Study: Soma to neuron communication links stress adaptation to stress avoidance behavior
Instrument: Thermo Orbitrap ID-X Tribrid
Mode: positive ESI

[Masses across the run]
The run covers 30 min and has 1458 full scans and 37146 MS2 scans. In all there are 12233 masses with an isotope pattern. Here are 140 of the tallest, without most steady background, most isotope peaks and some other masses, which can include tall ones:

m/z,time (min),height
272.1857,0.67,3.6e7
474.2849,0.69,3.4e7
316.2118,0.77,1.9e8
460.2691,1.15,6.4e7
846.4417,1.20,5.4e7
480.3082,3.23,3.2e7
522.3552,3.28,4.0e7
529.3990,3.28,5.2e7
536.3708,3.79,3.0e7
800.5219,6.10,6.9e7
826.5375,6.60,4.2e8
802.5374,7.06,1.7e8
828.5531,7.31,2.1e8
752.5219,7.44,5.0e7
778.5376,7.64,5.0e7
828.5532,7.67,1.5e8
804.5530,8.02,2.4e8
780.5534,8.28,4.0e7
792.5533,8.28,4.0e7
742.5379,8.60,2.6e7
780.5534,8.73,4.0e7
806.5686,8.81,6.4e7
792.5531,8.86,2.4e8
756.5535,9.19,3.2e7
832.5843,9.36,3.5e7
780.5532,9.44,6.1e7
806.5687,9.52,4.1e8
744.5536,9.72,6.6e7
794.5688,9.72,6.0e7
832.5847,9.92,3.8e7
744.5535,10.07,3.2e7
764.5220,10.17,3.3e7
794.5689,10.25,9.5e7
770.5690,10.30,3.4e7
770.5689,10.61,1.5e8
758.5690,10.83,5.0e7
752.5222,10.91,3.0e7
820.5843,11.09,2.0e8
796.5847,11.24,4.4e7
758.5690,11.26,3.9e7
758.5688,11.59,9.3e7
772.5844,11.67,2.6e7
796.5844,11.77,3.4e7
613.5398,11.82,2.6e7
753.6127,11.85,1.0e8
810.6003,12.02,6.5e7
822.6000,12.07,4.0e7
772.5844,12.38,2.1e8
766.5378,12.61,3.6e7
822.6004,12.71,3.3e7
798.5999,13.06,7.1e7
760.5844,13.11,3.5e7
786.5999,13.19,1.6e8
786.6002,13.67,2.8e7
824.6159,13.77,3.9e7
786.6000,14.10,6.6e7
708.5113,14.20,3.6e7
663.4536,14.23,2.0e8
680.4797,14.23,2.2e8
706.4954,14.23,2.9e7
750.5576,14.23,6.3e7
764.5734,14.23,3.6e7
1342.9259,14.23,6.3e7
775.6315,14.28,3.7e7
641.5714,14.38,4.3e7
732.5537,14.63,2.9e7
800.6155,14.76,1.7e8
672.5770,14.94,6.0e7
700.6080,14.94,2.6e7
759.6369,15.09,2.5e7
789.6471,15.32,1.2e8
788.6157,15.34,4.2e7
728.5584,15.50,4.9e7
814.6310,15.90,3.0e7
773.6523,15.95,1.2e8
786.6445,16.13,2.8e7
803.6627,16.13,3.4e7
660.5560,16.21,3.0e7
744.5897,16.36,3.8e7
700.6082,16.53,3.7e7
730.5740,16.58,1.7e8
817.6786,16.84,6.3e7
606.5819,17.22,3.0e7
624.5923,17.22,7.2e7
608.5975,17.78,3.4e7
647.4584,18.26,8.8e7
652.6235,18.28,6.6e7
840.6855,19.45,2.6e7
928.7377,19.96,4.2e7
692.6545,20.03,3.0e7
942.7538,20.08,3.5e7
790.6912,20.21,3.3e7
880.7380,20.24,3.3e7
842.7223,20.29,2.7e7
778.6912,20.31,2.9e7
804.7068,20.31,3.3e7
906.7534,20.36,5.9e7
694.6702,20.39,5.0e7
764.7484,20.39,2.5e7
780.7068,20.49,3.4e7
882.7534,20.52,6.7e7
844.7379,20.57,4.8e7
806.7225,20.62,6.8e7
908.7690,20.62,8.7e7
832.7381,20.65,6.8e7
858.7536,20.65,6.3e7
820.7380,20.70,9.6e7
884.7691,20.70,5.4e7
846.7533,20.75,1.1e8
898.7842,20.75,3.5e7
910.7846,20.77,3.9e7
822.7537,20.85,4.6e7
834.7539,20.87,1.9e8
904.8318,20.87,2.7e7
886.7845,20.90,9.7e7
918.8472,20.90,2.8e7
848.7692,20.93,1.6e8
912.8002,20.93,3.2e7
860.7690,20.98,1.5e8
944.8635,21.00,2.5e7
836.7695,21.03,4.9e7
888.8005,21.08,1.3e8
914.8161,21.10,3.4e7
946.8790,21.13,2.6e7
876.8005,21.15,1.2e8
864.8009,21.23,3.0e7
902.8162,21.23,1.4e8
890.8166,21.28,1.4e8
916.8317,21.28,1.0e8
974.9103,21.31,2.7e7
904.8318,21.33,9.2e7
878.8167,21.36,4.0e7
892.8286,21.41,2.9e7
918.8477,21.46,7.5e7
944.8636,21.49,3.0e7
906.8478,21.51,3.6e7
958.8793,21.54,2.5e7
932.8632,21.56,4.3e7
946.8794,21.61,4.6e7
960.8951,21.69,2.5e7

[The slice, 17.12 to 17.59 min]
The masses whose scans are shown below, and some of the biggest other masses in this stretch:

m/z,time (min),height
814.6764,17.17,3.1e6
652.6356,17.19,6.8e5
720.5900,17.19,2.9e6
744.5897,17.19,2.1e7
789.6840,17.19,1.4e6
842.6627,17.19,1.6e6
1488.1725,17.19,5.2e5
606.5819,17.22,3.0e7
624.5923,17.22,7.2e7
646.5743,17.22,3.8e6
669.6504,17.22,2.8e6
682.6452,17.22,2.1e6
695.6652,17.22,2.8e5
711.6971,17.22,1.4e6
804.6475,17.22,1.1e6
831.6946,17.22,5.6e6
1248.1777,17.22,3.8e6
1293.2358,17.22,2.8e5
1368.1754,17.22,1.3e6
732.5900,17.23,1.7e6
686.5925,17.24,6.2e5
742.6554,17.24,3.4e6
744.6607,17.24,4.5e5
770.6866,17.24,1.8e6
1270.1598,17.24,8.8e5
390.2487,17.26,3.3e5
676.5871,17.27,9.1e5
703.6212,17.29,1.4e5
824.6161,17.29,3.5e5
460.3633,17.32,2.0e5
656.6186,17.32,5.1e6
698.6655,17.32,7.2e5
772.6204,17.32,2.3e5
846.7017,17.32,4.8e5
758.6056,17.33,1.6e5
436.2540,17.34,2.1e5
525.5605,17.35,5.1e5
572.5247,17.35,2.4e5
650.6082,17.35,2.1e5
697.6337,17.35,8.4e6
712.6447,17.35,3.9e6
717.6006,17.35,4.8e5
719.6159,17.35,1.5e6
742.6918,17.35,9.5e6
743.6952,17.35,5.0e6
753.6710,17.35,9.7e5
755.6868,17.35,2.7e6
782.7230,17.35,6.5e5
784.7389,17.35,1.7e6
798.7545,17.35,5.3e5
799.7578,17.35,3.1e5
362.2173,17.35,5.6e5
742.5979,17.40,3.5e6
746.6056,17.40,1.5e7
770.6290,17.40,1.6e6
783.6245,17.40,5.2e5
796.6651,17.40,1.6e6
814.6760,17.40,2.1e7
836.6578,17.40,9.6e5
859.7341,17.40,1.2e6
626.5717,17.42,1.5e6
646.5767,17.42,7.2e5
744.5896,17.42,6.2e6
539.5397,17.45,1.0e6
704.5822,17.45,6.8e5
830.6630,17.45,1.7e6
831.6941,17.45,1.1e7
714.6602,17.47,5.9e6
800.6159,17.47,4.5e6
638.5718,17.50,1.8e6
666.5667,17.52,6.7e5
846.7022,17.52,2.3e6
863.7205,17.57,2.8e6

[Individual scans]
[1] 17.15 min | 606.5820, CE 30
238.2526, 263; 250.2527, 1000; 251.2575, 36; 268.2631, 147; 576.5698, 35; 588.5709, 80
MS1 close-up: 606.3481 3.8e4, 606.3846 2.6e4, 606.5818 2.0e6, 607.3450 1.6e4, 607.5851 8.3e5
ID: Composition C39H76NO3+; not identified further. (p = 1.00).
Annotated peaks: m/z 238.2526 C16H32N+; m/z 250.2527 C17H32N+; m/z 268.2631 C17H34NO+; m/z 588.5709 C39H74NO2+ (H2O lost)

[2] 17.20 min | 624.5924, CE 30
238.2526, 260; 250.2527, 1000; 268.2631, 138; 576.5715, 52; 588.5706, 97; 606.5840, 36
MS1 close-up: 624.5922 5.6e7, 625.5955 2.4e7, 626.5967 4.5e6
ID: C39H78NO4+; most likely C39H77NO4 as [M+H]+. No structure assigned. (p = 0.99).
Annotated peaks: m/z 238.2526 C16H32N+; m/z 250.2527 C17H32N+; m/z 268.2631 C17H34NO+; m/z 576.5715 C38H74NO2+ (CH4O2 lost); m/z 588.5706 C39H74NO2+ (2 H2O lost)

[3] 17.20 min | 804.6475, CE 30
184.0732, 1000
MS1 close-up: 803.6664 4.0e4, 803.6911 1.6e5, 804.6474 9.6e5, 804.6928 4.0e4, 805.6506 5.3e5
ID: C45H91NO8P+; most likely C45H90NO8P as [M+H]+. No structure assigned. (p = 0.99).
Annotated peaks: m/z 184.0732 C5H15NO4P+

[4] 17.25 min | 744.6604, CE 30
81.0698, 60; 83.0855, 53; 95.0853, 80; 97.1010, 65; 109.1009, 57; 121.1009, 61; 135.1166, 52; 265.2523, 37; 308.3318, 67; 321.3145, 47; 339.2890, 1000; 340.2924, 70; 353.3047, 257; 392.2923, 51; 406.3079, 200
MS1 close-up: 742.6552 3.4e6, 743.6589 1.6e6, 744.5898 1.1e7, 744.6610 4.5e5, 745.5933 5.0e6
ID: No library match. Formula candidates: C46H86N3O4+ 0.10. By mass alone: 135.1166 C10H15+, 121.1009 C9H13+, 109.1009 C8H13+, 97.1010 C7H13+, 95.0853 C7H11+, 83.0855 C6H11+, 81.0698 C6H9+. The spectrum may be mixed.

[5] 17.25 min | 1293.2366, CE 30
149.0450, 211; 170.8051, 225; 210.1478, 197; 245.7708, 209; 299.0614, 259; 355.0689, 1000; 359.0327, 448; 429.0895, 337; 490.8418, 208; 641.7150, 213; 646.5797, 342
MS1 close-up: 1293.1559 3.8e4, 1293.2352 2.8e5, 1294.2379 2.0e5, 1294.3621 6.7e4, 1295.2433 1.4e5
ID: Likely siloxane background ion. A better scan would help confirm this. (p = 0.93)

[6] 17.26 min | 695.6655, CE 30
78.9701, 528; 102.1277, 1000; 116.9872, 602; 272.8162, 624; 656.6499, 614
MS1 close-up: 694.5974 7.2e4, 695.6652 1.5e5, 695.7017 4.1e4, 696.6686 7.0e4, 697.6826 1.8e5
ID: Likely inorganic or metal-containing ion. (p = 0.65)

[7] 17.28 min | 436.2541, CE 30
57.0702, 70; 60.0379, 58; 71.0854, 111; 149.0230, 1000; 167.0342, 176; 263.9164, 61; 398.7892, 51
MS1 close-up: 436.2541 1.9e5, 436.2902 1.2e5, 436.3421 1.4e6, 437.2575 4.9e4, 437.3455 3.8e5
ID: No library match. Formula: undetermined. By mass alone: 71.0854 C5H11+, 57.0702 C4H9+. The spectrum may be mixed.

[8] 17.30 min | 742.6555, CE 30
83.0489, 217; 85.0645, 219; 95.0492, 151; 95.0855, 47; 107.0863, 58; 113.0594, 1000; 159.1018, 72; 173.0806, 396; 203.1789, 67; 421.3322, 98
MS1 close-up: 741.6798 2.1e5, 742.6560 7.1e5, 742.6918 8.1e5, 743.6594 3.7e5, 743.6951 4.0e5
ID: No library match. Formula candidates: C44H88NO7+ 0.96. If right, neutral C44H87NO7, [M+H]+. Assuming C44H88NO7+: fragment formulas: 203.1789 C15H23+, 173.0806 C8H13O4+, 159.1018 C8H15O3+, 113.0594 C6H9O2+, 107.0863 C8H11+, 95.0855 C7H11+, 95.0492 C6H7O+, 85.0645 C5H9O+, 83.0489 C5H7O+. The spectrum may be mixed.

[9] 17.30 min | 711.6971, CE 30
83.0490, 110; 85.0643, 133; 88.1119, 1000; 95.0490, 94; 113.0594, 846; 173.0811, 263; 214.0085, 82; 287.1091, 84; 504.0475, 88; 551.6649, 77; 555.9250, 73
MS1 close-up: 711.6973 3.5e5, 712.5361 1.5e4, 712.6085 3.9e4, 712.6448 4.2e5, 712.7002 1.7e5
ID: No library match. Formula candidates: C44H91N2O4+ 0.85. Assuming C44H91N2O4+: assigned product ions: 173.0811 C8H13O4+, 113.0594 C6H9O2+, 95.0490 C6H7O+, 88.1119 C5H14N+, 85.0643 C5H9O+, 83.0490 C5H7O+.

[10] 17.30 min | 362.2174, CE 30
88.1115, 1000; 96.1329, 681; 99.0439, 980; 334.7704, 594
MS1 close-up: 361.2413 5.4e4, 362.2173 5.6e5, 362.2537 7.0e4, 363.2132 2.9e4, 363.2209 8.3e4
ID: Composition C17H32NO7+; not identified further. A better scan would help confirm this. (p = 0.91).
Annotated peaks: m/z 99.0439 C5H7O2+

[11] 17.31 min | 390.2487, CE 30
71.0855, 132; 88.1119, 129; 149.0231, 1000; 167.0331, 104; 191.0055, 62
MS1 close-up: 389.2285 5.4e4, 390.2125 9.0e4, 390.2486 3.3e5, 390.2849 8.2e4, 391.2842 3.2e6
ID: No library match. Formula: undetermined. By mass alone: 88.1119 C5H14N+, 71.0855 C5H11+.

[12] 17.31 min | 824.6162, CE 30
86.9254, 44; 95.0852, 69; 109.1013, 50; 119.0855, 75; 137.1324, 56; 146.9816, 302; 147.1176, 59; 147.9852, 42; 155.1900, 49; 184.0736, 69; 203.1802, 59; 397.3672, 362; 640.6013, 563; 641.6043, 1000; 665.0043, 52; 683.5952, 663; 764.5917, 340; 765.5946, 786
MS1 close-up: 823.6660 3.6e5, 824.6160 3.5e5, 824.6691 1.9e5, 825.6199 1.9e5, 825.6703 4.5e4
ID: Composition C47H87NO8P+; not identified further.

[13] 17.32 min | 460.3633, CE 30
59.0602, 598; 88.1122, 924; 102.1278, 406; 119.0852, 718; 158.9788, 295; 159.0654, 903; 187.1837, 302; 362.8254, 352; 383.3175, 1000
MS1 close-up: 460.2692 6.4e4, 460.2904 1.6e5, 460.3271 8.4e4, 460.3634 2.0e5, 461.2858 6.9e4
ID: Composition C25H50NO6+; not identified further. (p = 0.97) The spectrum may be mixed.
Annotated peaks: m/z 119.0852 C9H11+; m/z 159.0654 C7H11O4+

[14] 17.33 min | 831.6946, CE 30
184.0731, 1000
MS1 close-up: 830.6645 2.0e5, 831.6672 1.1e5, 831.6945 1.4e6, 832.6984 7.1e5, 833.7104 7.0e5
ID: C47H96N2O7P+; most likely C47H95N2O7P as [M+H]+. No structure assigned. (p = 0.83).
Annotated peaks: m/z 184.0731 C5H15NO4P+

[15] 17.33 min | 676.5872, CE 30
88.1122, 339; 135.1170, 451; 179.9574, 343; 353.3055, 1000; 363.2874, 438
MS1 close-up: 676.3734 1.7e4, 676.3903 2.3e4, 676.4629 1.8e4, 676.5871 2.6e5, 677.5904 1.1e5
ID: Composition C42H78NO5+; not identified further.

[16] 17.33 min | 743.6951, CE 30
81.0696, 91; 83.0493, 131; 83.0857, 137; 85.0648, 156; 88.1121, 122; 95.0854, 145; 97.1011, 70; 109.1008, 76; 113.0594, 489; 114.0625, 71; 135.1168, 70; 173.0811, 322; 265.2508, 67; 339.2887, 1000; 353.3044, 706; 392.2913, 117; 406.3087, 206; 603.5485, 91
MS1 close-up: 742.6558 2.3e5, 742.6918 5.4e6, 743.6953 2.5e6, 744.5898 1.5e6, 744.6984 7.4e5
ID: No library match. Formula: undetermined. By mass alone: 135.1168 C10H15+, 113.0594 C6H9O2+, 109.1008 C8H13+, 97.1011 C7H13+, 95.0854 C7H11+, 88.1121 C5H14N+, 85.0648 C5H9O+, 83.0857 C6H11+, 83.0493 C5H7O+, 81.0696 C6H9+.

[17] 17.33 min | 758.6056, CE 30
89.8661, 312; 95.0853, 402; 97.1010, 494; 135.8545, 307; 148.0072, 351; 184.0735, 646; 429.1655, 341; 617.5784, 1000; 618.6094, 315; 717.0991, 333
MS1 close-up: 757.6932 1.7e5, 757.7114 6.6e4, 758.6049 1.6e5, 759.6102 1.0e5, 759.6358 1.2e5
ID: Best ion formula, uncertain: C43H85NO7P+. (p = 0.75).
Annotated peaks: m/z 95.0853 C7H11+; m/z 97.1010 C7H13+; m/z 184.0735 C5H15NO4P+

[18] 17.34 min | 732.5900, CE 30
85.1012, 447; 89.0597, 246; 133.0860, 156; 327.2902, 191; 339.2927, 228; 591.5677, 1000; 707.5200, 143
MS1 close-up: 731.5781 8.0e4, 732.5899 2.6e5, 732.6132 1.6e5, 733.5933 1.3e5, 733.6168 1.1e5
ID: Best ion formula, uncertain: C41H83NO7P+.

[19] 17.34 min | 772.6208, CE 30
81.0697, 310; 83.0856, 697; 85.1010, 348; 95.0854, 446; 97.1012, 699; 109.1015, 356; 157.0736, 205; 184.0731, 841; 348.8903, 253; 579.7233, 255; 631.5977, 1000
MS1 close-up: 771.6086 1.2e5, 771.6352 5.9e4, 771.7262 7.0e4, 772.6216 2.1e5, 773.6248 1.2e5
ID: Best ion formula, uncertain: C44H87NO7P+. (p = 0.89).
Annotated peaks: m/z 81.0697 C6H9+; m/z 83.0856 C6H11+; m/z 85.1010 C6H13+; m/z 95.0854 C7H11+; m/z 97.1012 C7H13+; m/z 109.1015 C8H13+; m/z 184.0731 C5H15NO4P+

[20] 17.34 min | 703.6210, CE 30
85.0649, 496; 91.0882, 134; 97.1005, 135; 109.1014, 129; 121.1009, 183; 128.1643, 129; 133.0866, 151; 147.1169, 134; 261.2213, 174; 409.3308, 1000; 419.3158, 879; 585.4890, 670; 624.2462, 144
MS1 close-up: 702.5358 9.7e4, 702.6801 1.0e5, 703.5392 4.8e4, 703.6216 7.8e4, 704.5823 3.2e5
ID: Best ion formula, uncertain: C40H83N2O7+. Another ion of the same compound would help confirm this.

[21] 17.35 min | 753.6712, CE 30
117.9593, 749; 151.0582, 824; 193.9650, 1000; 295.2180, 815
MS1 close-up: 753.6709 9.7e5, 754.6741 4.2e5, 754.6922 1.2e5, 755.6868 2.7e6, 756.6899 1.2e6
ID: Best ion formula, uncertain: C45H89N2O6+. Another ion of the same compound would help confirm this. Some main peaks are unassigned, so the spectrum may be mixed.

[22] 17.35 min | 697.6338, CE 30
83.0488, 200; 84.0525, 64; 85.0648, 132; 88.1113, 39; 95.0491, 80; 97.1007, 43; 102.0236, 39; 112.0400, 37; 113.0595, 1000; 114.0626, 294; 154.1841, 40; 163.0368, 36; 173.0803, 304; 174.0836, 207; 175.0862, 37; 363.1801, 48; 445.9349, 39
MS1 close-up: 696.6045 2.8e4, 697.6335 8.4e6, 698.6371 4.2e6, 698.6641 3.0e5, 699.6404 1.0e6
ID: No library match. Formula candidates: C43H85O6+ 0.92. If right, neutral C43H84O6, [M+H]+. Assuming C43H85O6+: peaks explained: 173.0803 C8H13O4+, 113.0595 C6H9O2+, 97.1007 C7H13+, 95.0491 C6H7O+, 85.0648 C5H9O+, 83.0488 C5H7O+.

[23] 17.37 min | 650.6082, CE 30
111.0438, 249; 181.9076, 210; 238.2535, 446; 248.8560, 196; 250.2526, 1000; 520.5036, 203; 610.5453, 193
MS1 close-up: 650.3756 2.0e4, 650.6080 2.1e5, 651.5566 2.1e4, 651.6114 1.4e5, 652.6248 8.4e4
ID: Tentatively the lipid Cer 41:2;O3 (C41H79NO4, [M+H]+). (p = 0.54).
Annotated peaks: m/z 111.0438 C6H7O2+; m/z 250.2526 C17H32N+

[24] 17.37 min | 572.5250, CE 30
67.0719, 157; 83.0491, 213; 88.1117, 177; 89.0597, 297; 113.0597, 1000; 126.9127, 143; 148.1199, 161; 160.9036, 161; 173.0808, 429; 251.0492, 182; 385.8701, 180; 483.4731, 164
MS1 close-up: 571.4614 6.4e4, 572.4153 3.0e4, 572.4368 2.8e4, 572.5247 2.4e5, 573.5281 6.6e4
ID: Best ion formula, uncertain: C34H70NO5+. A better scan would help confirm this. (p = 0.76).
Annotated peaks: m/z 83.0491 C5H7O+; m/z 88.1117 C5H14N+; m/z 113.0597 C6H9O2+; m/z 173.0808 C8H13O4+

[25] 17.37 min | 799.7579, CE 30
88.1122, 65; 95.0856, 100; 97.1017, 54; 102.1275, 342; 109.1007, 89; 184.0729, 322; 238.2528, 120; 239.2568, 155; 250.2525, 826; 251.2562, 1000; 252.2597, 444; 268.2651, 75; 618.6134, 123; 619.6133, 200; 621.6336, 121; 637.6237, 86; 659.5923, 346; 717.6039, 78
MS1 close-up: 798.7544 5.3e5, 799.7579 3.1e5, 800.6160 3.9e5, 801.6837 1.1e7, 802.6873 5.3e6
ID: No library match. Formula: undetermined. By mass alone: 109.1007 C8H13+, 102.1275 C6H16N+, 95.0856 C7H11+, 88.1122 C5H14N+.

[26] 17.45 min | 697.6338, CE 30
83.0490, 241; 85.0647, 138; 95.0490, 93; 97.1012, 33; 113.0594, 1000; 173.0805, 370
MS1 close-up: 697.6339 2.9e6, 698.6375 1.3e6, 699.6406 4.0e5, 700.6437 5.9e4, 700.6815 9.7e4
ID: Best formula C43H84O6 as [M+H]+; not identified further.
Annotated peaks: m/z 83.0490 C5H7O+; m/z 85.0647 C5H9O+; m/z 95.0490 C6H7O+; m/z 113.0594 C6H9O2+; m/z 173.0805 C8H13O4+

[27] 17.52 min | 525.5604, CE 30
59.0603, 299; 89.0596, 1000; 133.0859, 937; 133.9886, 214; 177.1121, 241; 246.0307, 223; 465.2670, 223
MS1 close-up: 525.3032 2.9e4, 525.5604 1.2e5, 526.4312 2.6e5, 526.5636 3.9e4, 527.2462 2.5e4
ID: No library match. Formula: undetermined. By mass alone: 133.0859 C6H13O3+, 89.0596 C4H9O2+, 59.0603 C2H7N2+. Commonly read as 133.0859 (polyethylene glycol unit), 89.0596 (polyethylene glycol unit), though other structures fit.

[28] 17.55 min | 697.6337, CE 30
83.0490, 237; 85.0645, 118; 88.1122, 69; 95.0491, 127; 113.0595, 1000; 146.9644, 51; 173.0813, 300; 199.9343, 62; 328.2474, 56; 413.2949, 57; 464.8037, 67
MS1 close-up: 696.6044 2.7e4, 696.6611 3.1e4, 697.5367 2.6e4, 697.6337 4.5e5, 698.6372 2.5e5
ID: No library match. Formula: undetermined. By mass alone: 173.0813 C9H9N4+, 113.0595 C6H9O2+, 95.0491 C6H7O+, 88.1122 C5H14N+, 85.0645 C5H9O+, 83.0490 C5H7O+.

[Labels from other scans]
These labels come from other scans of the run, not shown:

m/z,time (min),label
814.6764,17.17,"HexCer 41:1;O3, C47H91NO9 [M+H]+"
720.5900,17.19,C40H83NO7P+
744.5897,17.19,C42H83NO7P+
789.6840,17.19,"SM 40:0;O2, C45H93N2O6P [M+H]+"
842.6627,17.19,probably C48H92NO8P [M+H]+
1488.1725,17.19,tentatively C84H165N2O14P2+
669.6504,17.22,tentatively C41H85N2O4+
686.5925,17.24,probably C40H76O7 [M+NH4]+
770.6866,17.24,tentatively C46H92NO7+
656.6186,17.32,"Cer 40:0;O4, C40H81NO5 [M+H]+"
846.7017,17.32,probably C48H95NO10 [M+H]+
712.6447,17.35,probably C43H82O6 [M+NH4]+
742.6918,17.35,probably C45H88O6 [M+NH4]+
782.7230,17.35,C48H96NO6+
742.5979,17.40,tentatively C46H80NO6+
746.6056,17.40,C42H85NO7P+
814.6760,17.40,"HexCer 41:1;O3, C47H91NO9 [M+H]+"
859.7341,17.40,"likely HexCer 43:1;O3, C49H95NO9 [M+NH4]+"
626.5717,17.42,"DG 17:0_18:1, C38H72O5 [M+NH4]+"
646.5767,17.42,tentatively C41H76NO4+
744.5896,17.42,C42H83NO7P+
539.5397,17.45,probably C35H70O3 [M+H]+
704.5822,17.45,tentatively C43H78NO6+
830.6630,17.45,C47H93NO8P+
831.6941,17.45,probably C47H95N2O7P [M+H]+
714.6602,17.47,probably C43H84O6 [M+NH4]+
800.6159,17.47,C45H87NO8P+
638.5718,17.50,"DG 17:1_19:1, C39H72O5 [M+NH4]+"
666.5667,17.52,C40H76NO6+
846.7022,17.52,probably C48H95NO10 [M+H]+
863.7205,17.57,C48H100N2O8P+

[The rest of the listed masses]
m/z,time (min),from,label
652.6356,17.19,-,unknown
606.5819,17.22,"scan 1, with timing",probably [M+H-H2O]+ of the molecule that gives 624.5923 (C39H77NO4)
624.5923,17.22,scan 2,probably C39H77NO4 [M+H]+
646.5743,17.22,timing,probably [M+Na]+ of the molecule that gives 624.5923 (C39H77NO4)
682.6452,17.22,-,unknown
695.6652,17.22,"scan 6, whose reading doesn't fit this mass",unknown
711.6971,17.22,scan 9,unknown
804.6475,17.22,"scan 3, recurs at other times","probably C45H90NO8P [M+H]+ (perhaps background, or a peak's tail)"
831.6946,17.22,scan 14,probably C47H95N2O7P [M+H]+
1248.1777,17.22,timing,probably [2M+H]+ of the molecule that gives 624.5923 (C39H77NO4)
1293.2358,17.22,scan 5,probably a siloxane background ion
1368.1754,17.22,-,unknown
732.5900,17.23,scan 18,tentatively C41H83NO7P+
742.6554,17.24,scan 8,unknown
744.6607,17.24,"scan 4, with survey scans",probably an isotope peak of 742.6554
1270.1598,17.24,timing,probably [2M+Na]+ of the molecule that gives 624.5923 (C39H77NO4)
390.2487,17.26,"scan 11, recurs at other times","unknown (perhaps background, or a peak's tail)"
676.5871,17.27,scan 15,probably C42H78NO5+
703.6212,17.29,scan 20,tentatively C40H83N2O7+
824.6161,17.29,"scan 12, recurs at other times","probably C47H87NO8P+ (perhaps background, or a peak's tail)"
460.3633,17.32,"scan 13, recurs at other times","C25H50NO6+ (the spectrum may be mixed) (perhaps background, or a peak's tail)"
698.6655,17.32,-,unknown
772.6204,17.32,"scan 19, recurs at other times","tentatively C44H87NO7P+ (perhaps background, or a peak's tail)"
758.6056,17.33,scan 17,tentatively C43H85NO7P+
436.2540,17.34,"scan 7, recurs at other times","unknown (perhaps background, or a peak's tail)"
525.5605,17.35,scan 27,unknown
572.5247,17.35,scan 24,tentatively C34H70NO5+
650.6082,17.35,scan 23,"tentatively Cer 41:2;O3, C41H79NO4 [M+H]+"
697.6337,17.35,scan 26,probably C43H84O6 [M+H]+
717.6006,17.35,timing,probably [M+Na]+ of the molecule that gives 712.6447 (C43H82O6)
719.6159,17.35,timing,probably [M+Na]+ of the molecule that gives 697.6337 (C43H84O6)
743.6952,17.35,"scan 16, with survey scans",probably an isotope peak of 742.6918
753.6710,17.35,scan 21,tentatively C45H89N2O6+ (the spectrum may be mixed)
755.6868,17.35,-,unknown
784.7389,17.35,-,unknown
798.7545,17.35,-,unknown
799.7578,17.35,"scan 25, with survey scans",probably an isotope peak of 798.7545
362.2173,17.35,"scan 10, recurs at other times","probably C17H32NO7+ (perhaps background, or a peak's tail)"
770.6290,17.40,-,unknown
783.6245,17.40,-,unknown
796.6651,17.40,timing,probably [M+H-H2O]+ of the molecule that gives 814.6760 (HexCer 41:1;O3)
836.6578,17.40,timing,probably [M+Na]+ of the molecule that gives 814.6760 (HexCer 41:1;O3)

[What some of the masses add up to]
- At 17.22 min, 5 masses probably come from one molecule, C39H77NO4: 624.5923 [M+H]+, 646.5743 [M+Na]+, 606.5819 [M+H-H2O]+, 1248.1777 [2M+H]+ and 1270.1598 [2M+Na]+.
- At 17.35 min, 2 masses probably come from one molecule, C43H84O6: 697.6337 [M+H]+ and 719.6159 [M+Na]+.
- At 17.35 min, 2 masses probably come from one molecule, C43H82O6: 712.6447 [M+NH4]+ and 717.6006 [M+Na]+.
- At 17.40 min, 3 masses probably come from one molecule, HexCer 41:1;O3 (C47H91NO9): 814.6760 [M+H]+, 836.6578 [M+Na]+ and 796.6651 [M+H-H2O]+.